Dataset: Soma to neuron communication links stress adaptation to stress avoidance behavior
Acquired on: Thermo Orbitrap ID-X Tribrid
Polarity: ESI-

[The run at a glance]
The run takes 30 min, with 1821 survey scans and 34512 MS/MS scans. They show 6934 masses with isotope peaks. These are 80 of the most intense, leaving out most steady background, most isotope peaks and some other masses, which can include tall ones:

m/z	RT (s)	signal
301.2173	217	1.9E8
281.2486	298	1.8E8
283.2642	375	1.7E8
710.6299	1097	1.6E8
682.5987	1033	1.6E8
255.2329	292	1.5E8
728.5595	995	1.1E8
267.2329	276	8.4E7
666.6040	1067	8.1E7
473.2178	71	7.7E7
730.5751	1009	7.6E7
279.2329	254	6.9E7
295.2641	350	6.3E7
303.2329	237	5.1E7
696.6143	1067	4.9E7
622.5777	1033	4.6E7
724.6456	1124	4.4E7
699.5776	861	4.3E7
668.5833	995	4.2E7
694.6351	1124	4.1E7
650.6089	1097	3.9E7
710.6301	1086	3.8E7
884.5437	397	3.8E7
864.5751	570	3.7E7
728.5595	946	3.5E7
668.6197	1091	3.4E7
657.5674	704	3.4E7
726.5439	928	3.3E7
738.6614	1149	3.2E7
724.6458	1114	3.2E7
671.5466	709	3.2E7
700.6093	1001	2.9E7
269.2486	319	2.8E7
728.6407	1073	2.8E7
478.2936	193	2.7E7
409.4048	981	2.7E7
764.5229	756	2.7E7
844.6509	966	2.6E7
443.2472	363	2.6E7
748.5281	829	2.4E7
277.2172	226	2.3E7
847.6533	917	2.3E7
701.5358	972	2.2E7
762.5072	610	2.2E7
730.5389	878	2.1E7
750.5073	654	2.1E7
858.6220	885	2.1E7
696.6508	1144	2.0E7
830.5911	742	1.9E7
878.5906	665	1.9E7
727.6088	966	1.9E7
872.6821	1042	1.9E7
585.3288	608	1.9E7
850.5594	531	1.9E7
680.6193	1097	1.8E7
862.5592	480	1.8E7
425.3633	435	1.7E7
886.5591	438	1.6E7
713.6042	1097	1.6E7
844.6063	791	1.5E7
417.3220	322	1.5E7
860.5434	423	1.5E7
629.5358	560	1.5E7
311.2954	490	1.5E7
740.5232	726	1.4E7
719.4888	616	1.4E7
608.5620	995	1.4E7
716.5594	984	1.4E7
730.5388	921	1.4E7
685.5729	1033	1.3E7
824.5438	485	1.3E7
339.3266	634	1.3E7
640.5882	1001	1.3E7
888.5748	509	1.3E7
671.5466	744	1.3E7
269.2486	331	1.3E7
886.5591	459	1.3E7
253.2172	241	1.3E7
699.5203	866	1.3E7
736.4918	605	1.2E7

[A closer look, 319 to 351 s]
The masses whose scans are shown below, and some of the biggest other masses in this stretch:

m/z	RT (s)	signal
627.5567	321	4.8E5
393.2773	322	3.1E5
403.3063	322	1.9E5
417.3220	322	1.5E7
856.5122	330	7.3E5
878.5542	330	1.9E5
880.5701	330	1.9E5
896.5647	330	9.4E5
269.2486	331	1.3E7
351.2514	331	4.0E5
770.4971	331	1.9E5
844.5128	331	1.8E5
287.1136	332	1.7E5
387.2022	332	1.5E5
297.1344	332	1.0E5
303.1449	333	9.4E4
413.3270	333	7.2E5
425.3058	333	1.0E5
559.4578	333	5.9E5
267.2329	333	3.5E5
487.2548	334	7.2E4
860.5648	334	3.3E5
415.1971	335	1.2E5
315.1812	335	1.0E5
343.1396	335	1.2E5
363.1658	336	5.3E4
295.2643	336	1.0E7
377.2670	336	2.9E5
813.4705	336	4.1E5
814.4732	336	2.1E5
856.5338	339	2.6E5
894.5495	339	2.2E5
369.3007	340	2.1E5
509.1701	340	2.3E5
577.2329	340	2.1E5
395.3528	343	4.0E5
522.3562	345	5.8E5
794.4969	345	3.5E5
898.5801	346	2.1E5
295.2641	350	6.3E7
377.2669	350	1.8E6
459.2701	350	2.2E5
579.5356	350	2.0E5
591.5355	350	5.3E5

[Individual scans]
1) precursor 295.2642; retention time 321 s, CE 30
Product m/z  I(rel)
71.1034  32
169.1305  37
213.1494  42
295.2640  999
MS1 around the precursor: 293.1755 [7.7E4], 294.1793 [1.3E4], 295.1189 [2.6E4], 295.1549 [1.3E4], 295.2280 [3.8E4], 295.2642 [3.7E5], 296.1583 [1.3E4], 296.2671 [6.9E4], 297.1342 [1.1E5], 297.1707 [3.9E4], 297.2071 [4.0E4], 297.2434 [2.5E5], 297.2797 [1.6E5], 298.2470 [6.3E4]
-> Best ion formula, uncertain: C19H35O2-. This scan alone may not settle the call.

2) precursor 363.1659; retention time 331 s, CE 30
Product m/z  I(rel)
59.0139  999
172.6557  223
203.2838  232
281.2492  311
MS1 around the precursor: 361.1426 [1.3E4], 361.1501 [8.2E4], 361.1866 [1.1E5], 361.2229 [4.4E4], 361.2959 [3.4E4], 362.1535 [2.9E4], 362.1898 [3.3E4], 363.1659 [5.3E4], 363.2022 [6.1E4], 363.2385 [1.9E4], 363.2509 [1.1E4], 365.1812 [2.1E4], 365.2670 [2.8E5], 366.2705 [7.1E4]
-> Composition C16H27O9-; not identified further. This scan alone may not settle the call. The spectrum may be mixed.

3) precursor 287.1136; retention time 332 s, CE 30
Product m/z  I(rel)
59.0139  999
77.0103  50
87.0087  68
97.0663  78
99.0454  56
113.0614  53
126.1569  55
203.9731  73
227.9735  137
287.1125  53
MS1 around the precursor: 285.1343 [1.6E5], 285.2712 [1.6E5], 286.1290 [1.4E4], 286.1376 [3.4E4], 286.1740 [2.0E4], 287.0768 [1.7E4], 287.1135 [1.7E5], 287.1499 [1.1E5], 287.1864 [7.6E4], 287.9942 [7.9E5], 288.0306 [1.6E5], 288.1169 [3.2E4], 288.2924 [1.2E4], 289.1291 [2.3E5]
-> Best ion formula, uncertain: C13H19O7-. The spectrum may be mixed.

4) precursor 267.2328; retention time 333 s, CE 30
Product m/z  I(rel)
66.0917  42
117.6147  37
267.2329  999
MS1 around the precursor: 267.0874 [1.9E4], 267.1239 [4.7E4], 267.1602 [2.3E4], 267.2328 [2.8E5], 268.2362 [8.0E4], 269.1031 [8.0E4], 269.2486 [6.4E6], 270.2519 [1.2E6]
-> Composition C17H31O2-; not identified further. This scan alone may not settle the call.

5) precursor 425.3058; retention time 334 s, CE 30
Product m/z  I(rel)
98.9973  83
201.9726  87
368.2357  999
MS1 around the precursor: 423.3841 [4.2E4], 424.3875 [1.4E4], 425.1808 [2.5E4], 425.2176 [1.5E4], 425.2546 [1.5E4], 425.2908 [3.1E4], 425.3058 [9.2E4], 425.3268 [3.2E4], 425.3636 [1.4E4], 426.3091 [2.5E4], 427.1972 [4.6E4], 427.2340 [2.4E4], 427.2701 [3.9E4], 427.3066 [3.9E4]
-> Likely formula C28H42O3 ([M-H]-, ion C28H41O3-). This scan alone may not settle the call. The spectrum may be mixed.
Possible structures for C28H42O3 [M-H]- (probability):
CC(C)(C)c1cc(O)cc(C(C)(C)C)c1Oc1c(C(C)(C)C)cc(O)cc1C(C)(C)C 0.08
CC(C)(C)c1cc(Oc2cc(C(C)(C)C)c(O)c(C(C)(C)C)c2)cc(C(C)(C)C)c1O 0.06
CC(C)(C)c1cc(Oc2cc(C(C)(C)C)c(O)cc2C(C)(C)C)c(C(C)(C)C)cc1O 0.03
3,5-dibutyl-4-(2,6-dibutyl-4-hydroxyphenoxy)phenol, CCCCc1cc(O)cc(CCCC)c1Oc1c(CCCC)cc(O)cc1CCCC 0.03
not listed 0.80

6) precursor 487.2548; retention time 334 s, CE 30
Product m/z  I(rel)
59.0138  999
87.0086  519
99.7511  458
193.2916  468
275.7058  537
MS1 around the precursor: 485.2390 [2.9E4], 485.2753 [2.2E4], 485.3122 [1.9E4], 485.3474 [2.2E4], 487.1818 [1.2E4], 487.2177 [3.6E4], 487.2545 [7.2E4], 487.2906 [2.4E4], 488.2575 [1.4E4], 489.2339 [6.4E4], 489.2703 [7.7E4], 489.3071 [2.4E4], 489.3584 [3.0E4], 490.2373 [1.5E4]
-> Best ion formula, uncertain: C24H39O10-. This scan alone may not settle the call. The spectrum may be mixed.

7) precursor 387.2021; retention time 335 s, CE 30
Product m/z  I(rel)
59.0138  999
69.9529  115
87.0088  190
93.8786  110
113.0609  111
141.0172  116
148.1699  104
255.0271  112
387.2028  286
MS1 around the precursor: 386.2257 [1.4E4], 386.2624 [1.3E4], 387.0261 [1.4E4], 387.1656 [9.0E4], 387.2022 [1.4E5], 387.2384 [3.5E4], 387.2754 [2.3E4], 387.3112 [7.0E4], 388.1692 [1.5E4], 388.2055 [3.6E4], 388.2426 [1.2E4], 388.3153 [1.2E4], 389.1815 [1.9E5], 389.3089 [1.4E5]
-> Best ion formula, uncertain: C19H31O8-. The spectrum may be mixed.

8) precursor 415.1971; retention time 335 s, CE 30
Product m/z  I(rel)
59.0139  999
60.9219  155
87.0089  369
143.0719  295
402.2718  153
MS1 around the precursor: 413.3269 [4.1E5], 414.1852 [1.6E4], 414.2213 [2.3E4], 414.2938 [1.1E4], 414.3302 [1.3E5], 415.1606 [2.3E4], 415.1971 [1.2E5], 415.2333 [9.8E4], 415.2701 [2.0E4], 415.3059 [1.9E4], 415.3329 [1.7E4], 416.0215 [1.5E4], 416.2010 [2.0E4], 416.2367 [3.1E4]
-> Best ion formula, uncertain: C20H31O9-. The spectrum may be mixed.

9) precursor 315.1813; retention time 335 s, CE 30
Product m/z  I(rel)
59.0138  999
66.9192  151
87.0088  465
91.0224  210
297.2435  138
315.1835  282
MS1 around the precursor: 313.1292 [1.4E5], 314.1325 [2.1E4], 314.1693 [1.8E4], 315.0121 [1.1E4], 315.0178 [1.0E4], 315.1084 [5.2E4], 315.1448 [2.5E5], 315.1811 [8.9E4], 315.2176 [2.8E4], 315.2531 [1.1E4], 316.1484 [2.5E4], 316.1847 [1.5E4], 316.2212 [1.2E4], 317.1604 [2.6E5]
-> Best ion formula, uncertain: C16H27O6-. The spectrum may be mixed.

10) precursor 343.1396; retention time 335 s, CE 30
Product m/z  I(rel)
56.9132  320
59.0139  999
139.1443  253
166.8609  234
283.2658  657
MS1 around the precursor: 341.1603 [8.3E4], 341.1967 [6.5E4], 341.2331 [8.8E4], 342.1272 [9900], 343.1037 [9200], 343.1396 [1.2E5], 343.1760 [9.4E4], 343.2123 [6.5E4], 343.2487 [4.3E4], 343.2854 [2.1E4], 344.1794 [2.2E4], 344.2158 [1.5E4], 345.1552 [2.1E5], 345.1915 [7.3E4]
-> Best ion formula, uncertain: C16H23O8-. This scan alone may not settle the call. Much of the strong signal is not assigned to this ion. The spectrum may be mixed.

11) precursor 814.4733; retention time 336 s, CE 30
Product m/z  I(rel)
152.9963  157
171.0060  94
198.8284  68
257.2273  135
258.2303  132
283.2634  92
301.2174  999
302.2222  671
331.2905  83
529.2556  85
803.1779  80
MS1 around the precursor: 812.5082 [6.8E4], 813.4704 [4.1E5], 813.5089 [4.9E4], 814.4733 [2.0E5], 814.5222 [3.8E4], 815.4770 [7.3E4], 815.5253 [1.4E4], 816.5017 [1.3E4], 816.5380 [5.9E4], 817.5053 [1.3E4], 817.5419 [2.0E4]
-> Best ion formula, uncertain: C46H70O10P-.

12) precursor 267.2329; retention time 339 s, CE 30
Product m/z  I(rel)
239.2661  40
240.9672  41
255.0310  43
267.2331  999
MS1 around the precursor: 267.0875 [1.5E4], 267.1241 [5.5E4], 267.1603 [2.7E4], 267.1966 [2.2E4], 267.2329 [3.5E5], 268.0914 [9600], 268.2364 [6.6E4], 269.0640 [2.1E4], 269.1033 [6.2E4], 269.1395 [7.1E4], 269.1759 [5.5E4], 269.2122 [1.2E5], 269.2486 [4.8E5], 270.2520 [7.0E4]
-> Composition C17H31O2-; not identified further. This scan alone may not settle the call.

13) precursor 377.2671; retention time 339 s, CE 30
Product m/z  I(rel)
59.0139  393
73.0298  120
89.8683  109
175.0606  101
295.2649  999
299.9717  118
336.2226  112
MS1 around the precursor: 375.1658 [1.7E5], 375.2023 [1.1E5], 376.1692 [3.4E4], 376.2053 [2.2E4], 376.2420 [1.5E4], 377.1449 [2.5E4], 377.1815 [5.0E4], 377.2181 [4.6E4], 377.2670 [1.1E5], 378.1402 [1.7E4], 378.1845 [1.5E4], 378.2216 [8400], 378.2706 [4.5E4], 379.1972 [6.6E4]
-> Best ion formula, uncertain: C21H38NaO4-. This ion alone may not settle the call. The spectrum may be mixed.

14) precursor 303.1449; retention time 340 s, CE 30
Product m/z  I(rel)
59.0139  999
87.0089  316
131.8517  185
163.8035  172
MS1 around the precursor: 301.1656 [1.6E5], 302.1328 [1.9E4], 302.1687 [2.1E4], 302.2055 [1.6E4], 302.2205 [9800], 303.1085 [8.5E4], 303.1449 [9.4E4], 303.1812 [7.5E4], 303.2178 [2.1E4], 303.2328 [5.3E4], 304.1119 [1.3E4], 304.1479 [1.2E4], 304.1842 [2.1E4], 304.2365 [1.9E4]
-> Best ion formula, uncertain: C14H23O7-. The spectrum may be mixed.

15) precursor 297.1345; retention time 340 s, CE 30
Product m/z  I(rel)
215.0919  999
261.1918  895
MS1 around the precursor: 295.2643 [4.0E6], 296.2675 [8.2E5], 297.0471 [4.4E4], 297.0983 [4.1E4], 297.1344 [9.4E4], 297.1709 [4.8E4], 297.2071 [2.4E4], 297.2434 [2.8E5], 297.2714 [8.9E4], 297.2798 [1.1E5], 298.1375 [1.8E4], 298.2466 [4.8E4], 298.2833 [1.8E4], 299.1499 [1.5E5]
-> Best ion formula, uncertain: C15H21O6-. This scan alone may not settle the call. The spectrum may be mixed.

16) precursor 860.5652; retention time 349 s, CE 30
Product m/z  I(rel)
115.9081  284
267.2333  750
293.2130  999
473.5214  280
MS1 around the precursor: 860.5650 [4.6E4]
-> A weak lead: PC 36:3;O2, C44H82NO10P, [M+HCOO]-. This scan alone may not settle the call.

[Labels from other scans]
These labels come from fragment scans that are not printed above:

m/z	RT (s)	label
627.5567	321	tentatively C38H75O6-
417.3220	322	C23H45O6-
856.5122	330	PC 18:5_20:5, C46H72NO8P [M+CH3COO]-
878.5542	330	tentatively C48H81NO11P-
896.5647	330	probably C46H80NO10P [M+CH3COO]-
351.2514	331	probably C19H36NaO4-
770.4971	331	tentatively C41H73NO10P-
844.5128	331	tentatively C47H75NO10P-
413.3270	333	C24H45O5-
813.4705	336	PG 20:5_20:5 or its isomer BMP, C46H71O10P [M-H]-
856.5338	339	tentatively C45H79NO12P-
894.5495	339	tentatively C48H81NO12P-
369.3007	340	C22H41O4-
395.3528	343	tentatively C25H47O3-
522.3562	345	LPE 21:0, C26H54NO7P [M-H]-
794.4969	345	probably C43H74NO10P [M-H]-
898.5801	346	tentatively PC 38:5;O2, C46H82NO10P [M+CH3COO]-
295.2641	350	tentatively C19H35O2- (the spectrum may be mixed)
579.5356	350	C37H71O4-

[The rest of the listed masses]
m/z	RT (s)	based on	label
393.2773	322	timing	probably [M+Cl]- of the molecule that gives 417.3220 (C21H42O4)
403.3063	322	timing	probably [M+HCOO]- of the molecule that gives 417.3220 (C21H42O4)
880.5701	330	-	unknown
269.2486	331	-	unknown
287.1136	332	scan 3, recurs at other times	tentatively C13H19O7- (the spectrum may be mixed) (perhaps background, or a peak's tail)
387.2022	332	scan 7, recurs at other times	tentatively C19H31O8- (the spectrum may be mixed) (perhaps background, or a peak's tail)
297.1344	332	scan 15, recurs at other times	tentatively C15H21O6- (the spectrum may be mixed) (perhaps background, or a peak's tail)
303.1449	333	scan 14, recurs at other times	tentatively C14H23O7- (the spectrum may be mixed) (perhaps background, or a peak's tail)
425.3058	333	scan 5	probably C28H42O3 [M-H]- (the spectrum may be mixed)
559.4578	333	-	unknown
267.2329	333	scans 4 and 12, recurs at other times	probably C17H31O2- (perhaps background, or a peak's tail)
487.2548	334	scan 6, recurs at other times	tentatively C24H39O10- (the spectrum may be mixed) (perhaps background, or a peak's tail)
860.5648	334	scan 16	tentatively PC 36:3;O2, C44H82NO10P [M+HCOO]-
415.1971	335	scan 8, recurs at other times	tentatively C20H31O9- (the spectrum may be mixed) (perhaps background, or a peak's tail)
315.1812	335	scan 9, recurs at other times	tentatively C16H27O6- (the spectrum may be mixed) (perhaps background, or a peak's tail)
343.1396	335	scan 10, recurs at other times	tentatively C16H23O8- (the spectrum may be mixed) (perhaps background, or a peak's tail)
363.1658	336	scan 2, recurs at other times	probably C16H27O9- (the spectrum may be mixed) (perhaps background, or a peak's tail)
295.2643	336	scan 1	tentatively C19H35O2-
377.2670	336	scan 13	tentatively C21H38NaO4- (the spectrum may be mixed)
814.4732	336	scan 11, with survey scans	probably an isotope peak of 813.4705
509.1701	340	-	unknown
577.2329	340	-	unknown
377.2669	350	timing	probably [M-H+CH3COONa]- of the molecule that gives 295.2641 (tentatively C19H36O2)
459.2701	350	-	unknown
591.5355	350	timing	probably [2M-H]- of the molecule that gives 295.2641 (tentatively C19H36O2)

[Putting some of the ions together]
- At 322 s, 3 masses probably come from one molecule, C21H42O4: 417.3220 [M+CH3COO]-, 403.3063 [M+HCOO]- and 393.2773 [M+Cl]-.
- At 350 s, 3 masses probably come from one molecule, C19H36O2: 295.2641 [M-H]-, 377.2669 [M-H+CH3COONa]- and 591.5355 [2M-H]-.